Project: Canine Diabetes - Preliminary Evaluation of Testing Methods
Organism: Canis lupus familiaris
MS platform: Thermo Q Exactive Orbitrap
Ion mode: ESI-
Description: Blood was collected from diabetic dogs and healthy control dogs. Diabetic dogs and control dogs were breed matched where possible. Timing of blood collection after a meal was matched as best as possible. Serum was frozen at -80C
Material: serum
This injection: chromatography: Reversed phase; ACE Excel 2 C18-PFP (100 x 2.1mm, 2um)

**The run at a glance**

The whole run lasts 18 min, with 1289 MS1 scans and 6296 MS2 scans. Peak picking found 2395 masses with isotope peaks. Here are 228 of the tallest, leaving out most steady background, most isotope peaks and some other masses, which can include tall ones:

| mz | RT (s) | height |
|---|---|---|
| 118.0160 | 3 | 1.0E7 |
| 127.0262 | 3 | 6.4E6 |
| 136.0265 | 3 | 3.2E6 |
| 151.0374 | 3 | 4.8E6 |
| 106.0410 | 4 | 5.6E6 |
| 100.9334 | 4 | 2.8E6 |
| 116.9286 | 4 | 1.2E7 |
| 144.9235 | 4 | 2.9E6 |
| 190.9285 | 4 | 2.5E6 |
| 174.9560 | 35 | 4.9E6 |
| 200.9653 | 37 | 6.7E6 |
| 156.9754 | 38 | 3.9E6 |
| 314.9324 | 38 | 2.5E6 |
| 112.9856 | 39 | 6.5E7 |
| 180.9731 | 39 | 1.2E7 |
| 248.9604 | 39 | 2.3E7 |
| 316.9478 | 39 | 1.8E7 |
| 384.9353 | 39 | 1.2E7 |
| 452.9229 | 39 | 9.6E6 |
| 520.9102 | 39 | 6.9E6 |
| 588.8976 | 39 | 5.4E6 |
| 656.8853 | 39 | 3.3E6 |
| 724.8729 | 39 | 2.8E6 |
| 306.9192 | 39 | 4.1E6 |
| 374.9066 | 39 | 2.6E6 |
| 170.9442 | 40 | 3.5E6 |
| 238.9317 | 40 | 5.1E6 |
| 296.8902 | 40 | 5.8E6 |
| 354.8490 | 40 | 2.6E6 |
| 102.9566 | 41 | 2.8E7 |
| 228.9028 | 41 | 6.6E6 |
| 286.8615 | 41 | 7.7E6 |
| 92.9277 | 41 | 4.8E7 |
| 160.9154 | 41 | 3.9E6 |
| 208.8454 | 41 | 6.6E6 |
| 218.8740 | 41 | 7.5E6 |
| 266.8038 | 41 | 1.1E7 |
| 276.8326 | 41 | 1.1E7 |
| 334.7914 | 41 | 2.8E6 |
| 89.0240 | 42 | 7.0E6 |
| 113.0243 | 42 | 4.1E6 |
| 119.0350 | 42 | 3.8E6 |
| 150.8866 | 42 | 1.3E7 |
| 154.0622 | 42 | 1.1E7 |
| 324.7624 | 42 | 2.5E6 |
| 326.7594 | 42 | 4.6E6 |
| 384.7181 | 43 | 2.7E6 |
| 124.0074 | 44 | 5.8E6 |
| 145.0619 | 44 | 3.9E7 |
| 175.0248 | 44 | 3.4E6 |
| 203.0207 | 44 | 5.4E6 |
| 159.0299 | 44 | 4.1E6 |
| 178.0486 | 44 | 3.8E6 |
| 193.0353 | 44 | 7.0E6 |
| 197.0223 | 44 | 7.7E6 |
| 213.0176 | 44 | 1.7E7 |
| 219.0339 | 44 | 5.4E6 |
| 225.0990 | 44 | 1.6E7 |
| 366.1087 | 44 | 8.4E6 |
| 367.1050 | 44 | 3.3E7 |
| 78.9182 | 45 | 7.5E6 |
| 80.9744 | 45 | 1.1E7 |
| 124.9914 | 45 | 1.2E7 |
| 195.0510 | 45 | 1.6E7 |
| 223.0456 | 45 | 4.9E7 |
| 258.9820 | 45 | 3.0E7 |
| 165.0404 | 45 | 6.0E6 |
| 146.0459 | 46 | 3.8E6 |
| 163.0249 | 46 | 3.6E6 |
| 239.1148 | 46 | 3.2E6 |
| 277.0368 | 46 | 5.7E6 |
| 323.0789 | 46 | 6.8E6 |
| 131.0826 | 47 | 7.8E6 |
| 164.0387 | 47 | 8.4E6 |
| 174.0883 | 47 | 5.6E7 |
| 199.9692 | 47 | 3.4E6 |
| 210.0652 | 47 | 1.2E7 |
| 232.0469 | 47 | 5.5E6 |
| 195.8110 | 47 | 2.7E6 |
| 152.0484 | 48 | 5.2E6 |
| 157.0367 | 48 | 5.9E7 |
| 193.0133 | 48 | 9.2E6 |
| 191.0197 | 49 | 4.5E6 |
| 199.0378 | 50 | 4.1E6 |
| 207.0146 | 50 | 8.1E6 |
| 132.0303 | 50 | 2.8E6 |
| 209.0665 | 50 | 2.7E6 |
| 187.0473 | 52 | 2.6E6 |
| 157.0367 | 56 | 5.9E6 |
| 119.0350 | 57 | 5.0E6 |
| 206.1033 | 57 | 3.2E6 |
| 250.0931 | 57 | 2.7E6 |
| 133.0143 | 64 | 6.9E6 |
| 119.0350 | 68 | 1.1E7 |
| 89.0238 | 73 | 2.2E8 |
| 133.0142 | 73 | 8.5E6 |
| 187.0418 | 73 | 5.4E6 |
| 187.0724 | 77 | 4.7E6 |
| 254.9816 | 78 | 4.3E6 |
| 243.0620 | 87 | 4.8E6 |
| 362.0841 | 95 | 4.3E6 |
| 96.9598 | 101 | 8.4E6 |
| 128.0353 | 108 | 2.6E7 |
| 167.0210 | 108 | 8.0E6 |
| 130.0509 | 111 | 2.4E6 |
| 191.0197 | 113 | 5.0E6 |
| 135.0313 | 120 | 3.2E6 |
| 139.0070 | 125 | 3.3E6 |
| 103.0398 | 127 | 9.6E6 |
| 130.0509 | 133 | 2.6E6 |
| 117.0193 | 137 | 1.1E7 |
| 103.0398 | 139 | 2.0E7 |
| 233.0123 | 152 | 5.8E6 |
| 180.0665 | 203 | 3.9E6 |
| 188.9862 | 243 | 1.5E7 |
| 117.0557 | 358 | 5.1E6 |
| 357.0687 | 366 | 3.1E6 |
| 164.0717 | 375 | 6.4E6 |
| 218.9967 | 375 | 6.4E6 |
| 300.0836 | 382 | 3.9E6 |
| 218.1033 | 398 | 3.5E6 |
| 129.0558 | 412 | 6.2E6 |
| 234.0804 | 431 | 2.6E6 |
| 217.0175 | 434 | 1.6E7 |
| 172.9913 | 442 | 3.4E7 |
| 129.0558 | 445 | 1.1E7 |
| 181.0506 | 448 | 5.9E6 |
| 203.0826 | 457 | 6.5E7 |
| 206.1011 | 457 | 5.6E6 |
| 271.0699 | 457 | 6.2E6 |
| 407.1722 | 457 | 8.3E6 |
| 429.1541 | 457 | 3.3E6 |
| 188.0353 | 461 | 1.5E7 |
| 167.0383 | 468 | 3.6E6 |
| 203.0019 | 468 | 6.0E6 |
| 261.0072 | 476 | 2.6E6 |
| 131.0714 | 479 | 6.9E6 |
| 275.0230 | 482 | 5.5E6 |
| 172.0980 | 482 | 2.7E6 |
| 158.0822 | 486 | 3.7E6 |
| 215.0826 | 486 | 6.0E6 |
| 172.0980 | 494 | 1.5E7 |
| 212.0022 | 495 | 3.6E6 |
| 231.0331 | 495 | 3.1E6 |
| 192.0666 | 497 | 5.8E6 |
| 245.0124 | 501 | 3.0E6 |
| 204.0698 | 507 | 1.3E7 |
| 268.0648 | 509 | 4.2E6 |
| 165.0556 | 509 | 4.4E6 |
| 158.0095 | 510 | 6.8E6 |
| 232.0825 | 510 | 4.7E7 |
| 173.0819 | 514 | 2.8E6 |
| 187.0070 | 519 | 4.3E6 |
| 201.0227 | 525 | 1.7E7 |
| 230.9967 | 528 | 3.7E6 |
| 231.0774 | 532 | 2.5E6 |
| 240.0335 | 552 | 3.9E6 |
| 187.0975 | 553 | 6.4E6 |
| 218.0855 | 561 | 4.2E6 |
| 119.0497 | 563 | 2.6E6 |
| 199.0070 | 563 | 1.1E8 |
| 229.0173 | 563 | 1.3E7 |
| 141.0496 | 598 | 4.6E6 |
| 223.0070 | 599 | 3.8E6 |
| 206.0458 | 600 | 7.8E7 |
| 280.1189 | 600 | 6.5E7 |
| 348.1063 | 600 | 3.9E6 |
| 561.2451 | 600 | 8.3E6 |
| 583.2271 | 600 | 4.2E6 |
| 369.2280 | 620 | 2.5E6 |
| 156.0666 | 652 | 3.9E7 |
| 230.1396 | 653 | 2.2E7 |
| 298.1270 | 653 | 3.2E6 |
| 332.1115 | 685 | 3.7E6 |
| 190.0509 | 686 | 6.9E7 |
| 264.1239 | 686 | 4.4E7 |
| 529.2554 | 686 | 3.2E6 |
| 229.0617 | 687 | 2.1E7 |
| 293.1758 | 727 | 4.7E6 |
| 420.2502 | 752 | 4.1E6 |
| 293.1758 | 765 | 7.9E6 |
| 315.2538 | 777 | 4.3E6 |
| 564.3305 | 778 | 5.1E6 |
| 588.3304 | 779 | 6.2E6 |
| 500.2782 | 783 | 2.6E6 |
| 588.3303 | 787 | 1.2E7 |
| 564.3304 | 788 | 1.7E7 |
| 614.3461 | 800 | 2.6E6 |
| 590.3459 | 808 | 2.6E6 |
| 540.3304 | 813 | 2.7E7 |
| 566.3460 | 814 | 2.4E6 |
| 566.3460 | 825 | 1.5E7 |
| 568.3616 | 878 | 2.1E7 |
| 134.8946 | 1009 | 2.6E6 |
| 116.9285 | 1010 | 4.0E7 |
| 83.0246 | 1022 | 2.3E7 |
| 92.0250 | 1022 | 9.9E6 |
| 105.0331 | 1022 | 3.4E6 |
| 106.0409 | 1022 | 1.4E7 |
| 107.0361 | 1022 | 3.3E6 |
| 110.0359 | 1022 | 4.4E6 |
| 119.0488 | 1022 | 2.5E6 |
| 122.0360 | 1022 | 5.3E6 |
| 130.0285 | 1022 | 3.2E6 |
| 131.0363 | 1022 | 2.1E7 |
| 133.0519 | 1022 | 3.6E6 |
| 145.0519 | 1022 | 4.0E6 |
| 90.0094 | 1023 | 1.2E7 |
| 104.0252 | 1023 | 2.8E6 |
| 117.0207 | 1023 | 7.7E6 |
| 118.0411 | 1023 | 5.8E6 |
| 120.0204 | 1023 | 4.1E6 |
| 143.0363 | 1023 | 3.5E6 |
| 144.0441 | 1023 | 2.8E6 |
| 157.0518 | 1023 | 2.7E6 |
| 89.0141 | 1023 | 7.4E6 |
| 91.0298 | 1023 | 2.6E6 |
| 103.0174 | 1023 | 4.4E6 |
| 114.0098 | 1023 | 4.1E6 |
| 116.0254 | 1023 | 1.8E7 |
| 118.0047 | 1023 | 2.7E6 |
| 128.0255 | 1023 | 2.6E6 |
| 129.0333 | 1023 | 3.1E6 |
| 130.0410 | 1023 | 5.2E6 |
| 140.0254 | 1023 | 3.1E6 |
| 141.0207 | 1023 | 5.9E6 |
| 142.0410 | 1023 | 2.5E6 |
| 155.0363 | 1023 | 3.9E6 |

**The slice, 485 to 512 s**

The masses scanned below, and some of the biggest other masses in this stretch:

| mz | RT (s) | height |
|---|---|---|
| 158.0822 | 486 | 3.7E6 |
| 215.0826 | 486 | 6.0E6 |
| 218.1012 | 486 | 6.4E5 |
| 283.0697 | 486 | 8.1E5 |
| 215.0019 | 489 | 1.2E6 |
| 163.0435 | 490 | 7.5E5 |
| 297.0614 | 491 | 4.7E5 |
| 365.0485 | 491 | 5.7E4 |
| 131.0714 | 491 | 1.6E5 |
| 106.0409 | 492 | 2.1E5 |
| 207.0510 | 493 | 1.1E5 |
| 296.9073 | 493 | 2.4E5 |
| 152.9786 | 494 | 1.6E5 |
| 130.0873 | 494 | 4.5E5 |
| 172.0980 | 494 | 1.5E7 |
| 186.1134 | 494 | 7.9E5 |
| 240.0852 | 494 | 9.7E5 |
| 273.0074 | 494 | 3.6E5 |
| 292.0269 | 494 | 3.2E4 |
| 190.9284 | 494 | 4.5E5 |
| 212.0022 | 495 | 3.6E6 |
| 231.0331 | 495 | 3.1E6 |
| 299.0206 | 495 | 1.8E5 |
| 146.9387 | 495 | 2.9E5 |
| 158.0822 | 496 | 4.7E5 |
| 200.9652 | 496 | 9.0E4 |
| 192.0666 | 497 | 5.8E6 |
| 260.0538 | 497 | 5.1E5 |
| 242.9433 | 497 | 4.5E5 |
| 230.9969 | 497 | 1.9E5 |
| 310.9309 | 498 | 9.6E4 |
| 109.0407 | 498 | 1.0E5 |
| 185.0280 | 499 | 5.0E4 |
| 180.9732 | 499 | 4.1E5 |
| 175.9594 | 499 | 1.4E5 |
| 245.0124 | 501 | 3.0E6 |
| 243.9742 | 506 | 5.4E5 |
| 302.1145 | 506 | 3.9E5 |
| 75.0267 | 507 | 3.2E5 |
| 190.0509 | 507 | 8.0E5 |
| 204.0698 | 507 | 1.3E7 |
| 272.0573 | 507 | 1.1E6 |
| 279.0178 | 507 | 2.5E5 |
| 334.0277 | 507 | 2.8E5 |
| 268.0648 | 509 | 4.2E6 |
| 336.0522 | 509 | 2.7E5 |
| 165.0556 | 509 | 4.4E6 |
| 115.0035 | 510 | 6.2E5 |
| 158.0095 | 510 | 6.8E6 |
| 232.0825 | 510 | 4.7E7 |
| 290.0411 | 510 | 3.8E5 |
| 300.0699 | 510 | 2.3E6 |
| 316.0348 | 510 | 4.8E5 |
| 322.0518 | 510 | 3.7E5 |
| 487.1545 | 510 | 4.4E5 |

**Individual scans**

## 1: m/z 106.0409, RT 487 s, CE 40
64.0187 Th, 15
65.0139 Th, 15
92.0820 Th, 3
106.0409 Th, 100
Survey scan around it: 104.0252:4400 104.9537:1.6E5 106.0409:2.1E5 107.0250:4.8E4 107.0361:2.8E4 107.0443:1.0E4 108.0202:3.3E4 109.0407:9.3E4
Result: C5H4N3-; most likely C5H5N3 as [M-H]-. No structure assigned. Estimated probability 0.98.
Possible structures for C5H5N3 [M-H]- (probability): 2-(1-aminoethylidene)propanedinitrile, CC(N)=C(C#N)C#N, p=0.06; CC(CC#N)=NC#N (in silico), p=0.05; something else, p=0.89

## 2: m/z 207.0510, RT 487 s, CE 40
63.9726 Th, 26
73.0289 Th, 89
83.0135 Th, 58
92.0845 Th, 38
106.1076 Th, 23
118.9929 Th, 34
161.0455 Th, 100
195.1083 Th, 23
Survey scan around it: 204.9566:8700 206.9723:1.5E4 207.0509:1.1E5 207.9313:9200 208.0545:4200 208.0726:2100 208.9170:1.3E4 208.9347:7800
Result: Assigned ions: 161.0455 C6H9O5-, 83.0135 C4H3O2-, 73.0289 C3H5O2-. The ion is C7H11O7-. Estimated probability 1.00.

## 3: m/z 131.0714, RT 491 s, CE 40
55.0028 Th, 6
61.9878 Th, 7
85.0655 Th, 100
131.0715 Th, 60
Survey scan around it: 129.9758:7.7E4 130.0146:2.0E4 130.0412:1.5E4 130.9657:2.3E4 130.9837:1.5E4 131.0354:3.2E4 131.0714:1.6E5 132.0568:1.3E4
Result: The ion is C6H11O3-. Estimated probability 1.00.

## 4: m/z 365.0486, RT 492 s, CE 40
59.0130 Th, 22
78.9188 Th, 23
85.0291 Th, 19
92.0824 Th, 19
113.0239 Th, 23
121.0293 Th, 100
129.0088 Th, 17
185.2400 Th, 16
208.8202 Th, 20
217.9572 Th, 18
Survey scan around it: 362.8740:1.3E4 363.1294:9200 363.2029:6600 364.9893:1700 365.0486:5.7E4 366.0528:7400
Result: C14H14NaO10-; most likely C13H14O8 as [M-H+HCOONa]-. No structure assigned. This ion alone may not settle the call. Estimated probability 0.89.

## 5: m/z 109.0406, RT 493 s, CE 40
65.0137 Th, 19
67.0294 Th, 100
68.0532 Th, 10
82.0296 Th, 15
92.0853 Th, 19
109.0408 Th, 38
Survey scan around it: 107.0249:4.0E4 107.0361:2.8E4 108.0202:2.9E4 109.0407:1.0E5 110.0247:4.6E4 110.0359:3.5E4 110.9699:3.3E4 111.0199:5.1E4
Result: C5H5N2O-; most likely C5H6N2O as [M-H]-. No structure assigned. Estimated probability 0.98.
Possible structures for C5H6N2O [M-H]- (probability): N-[(Z)-2-cyanoethenyl]acetamide, CC(=O)NC=CC#N, p=0.43; N-(1-cyanoethenyl)acetamide, C=C(C#N)NC(C)=O, p=0.08; something else, p=0.49

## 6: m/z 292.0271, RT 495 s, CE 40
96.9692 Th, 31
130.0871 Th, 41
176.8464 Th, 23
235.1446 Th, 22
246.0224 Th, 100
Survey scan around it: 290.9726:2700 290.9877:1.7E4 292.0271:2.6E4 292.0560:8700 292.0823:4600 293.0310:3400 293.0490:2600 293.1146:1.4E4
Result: Precursor loses CH2O2 to 246.0224. No confident formula. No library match.

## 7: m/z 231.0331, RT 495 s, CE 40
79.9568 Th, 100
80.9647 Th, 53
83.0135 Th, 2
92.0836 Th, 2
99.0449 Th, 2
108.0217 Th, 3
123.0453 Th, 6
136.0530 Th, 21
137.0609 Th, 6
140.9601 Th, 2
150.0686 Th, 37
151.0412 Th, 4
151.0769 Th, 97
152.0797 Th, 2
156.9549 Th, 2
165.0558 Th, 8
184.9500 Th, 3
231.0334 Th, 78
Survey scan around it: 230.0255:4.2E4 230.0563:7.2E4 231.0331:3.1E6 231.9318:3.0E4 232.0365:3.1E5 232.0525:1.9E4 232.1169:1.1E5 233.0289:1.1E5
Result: C9H11O5S-; most likely C9H12O5S as [M-H]-. No structure assigned. Estimated probability 1.00.

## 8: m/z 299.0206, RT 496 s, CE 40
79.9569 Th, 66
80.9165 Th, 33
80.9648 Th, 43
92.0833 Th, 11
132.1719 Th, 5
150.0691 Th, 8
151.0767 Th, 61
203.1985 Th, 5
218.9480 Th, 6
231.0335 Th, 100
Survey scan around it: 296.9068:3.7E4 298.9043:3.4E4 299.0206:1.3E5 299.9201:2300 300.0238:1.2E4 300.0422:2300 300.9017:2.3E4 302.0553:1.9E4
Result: Appears at about the same time as scan 7, and together they fit one molecule, C9H12O5S, as [M-H]- there and [M-H+HCOONa]- here. The ion is then C10H12NaO7S-.

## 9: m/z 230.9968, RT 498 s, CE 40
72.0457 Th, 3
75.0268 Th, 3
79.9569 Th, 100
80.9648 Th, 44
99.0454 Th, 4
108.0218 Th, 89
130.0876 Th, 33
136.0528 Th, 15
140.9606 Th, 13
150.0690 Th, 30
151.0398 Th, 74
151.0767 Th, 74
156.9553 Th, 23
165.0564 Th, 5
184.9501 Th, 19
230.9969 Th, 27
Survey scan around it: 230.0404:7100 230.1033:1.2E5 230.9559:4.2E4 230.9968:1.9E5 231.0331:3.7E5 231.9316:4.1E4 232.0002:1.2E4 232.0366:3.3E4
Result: Assigned ions: 151.0398 C8H7O3-, 80.9648 HO3S-. C8H7O6S-; most likely C8H8O6S as [M-H]-. No structure assigned. Estimated probability 0.96. Class: Organic sulfuric acids and derivatives.

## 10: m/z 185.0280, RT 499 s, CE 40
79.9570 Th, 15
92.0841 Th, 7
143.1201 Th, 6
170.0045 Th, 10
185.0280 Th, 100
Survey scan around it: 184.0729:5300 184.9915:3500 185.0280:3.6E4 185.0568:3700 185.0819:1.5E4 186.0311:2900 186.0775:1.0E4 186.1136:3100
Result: C8H9O3S-; most likely C8H10O3S as [M-H]-. No structure assigned. Estimated probability 0.84. Class: Benzene and substituted derivatives. This scan alone may not settle the call.
Possible structures for C8H10O3S [M-H]- (probability): 2-ethylbenzenesulfonic acid, CCc1ccccc1S(=O)(=O)O, p=0.31; 4-ethylphenylsulfonic acid, CCc1ccc(S(=O)(=O)O)cc1, p=0.11; something else, p=0.58

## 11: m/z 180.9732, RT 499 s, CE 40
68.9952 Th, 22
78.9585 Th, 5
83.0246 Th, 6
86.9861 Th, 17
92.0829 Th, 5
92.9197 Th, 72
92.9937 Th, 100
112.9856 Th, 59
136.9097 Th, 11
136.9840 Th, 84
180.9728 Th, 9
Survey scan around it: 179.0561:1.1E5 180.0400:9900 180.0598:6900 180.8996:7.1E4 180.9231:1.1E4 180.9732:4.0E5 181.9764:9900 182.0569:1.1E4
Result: Precursor loses CO2 to 136.9840. Tentatively Trifluoroacetic acid, O=C(O)C(F)(F)F (C2HF3O2, [M-H+HCOONa]-). This ion alone may not settle the call. Estimated probability 0.61.

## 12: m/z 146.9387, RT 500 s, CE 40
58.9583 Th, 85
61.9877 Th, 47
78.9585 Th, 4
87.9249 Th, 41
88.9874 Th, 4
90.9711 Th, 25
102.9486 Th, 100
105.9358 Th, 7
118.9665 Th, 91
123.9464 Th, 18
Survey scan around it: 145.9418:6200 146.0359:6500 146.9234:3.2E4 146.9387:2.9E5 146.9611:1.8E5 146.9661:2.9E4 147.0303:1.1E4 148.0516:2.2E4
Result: Reads as inorganic or metal-containing ion. Estimated probability 0.80.

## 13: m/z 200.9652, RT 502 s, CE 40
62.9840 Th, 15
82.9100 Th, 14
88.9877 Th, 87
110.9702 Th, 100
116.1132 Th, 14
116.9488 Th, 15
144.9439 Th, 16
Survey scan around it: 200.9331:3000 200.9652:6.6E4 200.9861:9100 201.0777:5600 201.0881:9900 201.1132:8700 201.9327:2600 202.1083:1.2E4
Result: Reads as inorganic or metal-containing ion. Estimated probability 0.65.

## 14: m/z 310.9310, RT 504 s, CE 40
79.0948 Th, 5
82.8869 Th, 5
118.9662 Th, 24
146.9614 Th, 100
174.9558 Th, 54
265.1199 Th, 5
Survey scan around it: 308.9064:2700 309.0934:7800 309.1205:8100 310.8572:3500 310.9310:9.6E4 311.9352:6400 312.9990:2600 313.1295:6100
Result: Reads as inorganic or metal-containing ion. Estimated probability 0.80.

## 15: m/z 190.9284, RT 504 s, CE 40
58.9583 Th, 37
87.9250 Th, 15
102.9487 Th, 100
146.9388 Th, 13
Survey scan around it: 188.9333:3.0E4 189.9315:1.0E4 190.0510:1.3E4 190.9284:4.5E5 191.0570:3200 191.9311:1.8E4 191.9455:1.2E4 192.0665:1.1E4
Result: Reads as inorganic or metal-containing ion. Estimated probability 0.80.

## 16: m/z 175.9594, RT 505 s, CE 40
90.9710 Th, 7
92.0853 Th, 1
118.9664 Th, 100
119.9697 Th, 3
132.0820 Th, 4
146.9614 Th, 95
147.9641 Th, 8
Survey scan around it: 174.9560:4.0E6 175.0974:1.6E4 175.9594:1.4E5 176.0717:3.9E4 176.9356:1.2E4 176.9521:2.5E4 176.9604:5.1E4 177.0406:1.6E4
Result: Reads as inorganic or metal-containing ion. Estimated probability 0.80.

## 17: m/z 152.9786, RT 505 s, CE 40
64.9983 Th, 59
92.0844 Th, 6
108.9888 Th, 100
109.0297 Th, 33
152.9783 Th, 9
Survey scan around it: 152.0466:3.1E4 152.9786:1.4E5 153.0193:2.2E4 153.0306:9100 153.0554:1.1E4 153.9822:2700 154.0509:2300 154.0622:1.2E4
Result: Reads as inorganic or metal-containing ion. This scan alone may not settle the call. Estimated probability 0.77.

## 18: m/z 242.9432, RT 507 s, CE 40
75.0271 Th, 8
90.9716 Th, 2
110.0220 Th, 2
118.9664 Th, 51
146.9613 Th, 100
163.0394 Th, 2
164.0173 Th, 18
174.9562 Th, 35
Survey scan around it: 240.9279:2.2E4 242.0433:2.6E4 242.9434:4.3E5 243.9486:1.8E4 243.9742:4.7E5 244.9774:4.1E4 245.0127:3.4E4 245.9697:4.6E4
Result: Reads as inorganic or metal-containing ion. Estimated probability 0.80.

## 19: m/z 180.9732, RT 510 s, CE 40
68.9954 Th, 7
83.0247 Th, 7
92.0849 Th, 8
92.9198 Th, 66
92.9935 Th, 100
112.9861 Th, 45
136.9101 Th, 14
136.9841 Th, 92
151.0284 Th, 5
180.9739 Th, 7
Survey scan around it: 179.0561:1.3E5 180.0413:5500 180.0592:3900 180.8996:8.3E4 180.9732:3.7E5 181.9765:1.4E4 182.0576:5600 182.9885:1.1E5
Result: Reads as inorganic or metal-containing ion. Estimated probability 0.80.

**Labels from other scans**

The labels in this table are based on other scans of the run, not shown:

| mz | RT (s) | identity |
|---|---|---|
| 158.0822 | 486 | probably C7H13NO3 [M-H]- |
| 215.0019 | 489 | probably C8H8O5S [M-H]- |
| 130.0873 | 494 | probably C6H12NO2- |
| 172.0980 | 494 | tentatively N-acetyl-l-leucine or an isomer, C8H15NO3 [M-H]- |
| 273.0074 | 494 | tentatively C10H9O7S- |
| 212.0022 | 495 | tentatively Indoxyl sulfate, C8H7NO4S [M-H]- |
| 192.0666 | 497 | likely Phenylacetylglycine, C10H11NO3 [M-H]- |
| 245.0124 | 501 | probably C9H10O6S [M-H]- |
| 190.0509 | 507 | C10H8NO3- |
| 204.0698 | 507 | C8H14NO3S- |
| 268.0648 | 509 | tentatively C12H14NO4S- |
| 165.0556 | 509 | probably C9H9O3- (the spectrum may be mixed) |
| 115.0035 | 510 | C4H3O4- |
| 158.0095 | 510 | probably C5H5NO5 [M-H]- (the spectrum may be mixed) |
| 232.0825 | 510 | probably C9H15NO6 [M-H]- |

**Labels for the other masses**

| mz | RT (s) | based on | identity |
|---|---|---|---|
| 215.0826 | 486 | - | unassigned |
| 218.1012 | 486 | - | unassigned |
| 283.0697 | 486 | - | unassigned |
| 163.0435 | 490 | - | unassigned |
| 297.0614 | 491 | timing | probably [M-H]- of the molecule that gives 365.0485 (C13H14O8) |
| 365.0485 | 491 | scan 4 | probably C13H14O8 [M-H+HCOONa]- |
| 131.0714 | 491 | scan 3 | C6H11O3- |
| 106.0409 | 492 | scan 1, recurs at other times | probably C5H5N3 [M-H]- (perhaps background, or a peak's tail) |
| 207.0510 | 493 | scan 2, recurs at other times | C7H11O7- (perhaps background, or a peak's tail) |
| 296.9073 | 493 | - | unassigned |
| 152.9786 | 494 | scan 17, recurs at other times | probably an inorganic or metal-containing ion (perhaps background, or a peak's tail) |
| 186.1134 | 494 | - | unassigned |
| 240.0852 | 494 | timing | probably [M-H+HCOONa]- of the molecule that gives 172.0980 (tentatively N-acetyl-l-leucine or an isomer) |
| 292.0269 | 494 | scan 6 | unassigned |
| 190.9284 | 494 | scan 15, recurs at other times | probably an inorganic or metal-containing ion (perhaps background, or a peak's tail) |
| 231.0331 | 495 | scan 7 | probably C9H12O5S [M-H]- |
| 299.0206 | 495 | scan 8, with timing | probably [M-H+HCOONa]- of the molecule that gives 231.0331 (C9H12O5S) |
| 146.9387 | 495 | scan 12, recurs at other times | probably an inorganic or metal-containing ion (perhaps background, or a peak's tail) |
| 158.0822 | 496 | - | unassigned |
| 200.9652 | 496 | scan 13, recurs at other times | probably an inorganic or metal-containing ion (perhaps background, or a peak's tail) |
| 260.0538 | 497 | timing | probably [M-H+HCOONa]- of the molecule that gives 192.0666 (likely Phenylacetylglycine) |
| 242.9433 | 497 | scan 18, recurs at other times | probably an inorganic or metal-containing ion (perhaps background, or a peak's tail) |
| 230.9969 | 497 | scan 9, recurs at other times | probably C8H8O6S [M-H]- (perhaps background, or a peak's tail) |
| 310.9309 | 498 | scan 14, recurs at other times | probably an inorganic or metal-containing ion (perhaps background, or a peak's tail) |
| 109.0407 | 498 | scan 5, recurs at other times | probably C5H6N2O [M-H]- (perhaps background, or a peak's tail) |
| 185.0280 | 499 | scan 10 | probably C8H10O3S [M-H]- |
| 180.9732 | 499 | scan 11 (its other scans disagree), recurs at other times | tentatively Trifluoroacetic acid, C2HF3O2 [M-H+HCOONa]-, usually a lab contaminant (perhaps background, or a peak's tail) |
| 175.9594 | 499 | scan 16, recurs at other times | probably an inorganic or metal-containing ion (perhaps background, or a peak's tail) |
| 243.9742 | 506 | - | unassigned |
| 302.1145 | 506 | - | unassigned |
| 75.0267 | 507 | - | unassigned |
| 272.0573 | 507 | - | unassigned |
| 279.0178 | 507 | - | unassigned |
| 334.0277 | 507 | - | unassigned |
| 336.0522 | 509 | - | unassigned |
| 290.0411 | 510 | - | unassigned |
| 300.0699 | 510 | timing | probably [M-H+HCOONa]- of the molecule that gives 232.0825 (C9H15NO6) |
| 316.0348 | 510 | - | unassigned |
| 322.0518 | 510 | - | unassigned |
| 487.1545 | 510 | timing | probably [2M+Na-2H]- of the molecule that gives 232.0825 (C9H15NO6) |

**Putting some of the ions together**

- At 491 s, 2 masses probably come from one molecule, C13H14O8: 365.0485 [M-H+HCOONa]- and 297.0614 [M-H]-.
- At 494 s, 2 masses probably come from one molecule, tentatively N-acetyl-l-leucine or an isomer (C8H15NO3): 172.0980 [M-H]- and 240.0852 [M-H+HCOONa]-.
- At 495 s, 2 masses probably come from one molecule, C9H12O5S: 231.0331 [M-H]- and 299.0206 [M-H+HCOONa]-.
- At 497 s, 2 masses probably come from one molecule, likely Phenylacetylglycine (C10H11NO3): 192.0666 [M-H]- and 260.0538 [M-H+HCOONa]-.
- At 510 s, 3 masses probably come from one molecule, C9H15NO6: 232.0825 [M-H]-, 300.0699 [M-H+HCOONa]- and 487.1545 [2M+Na-2H]-.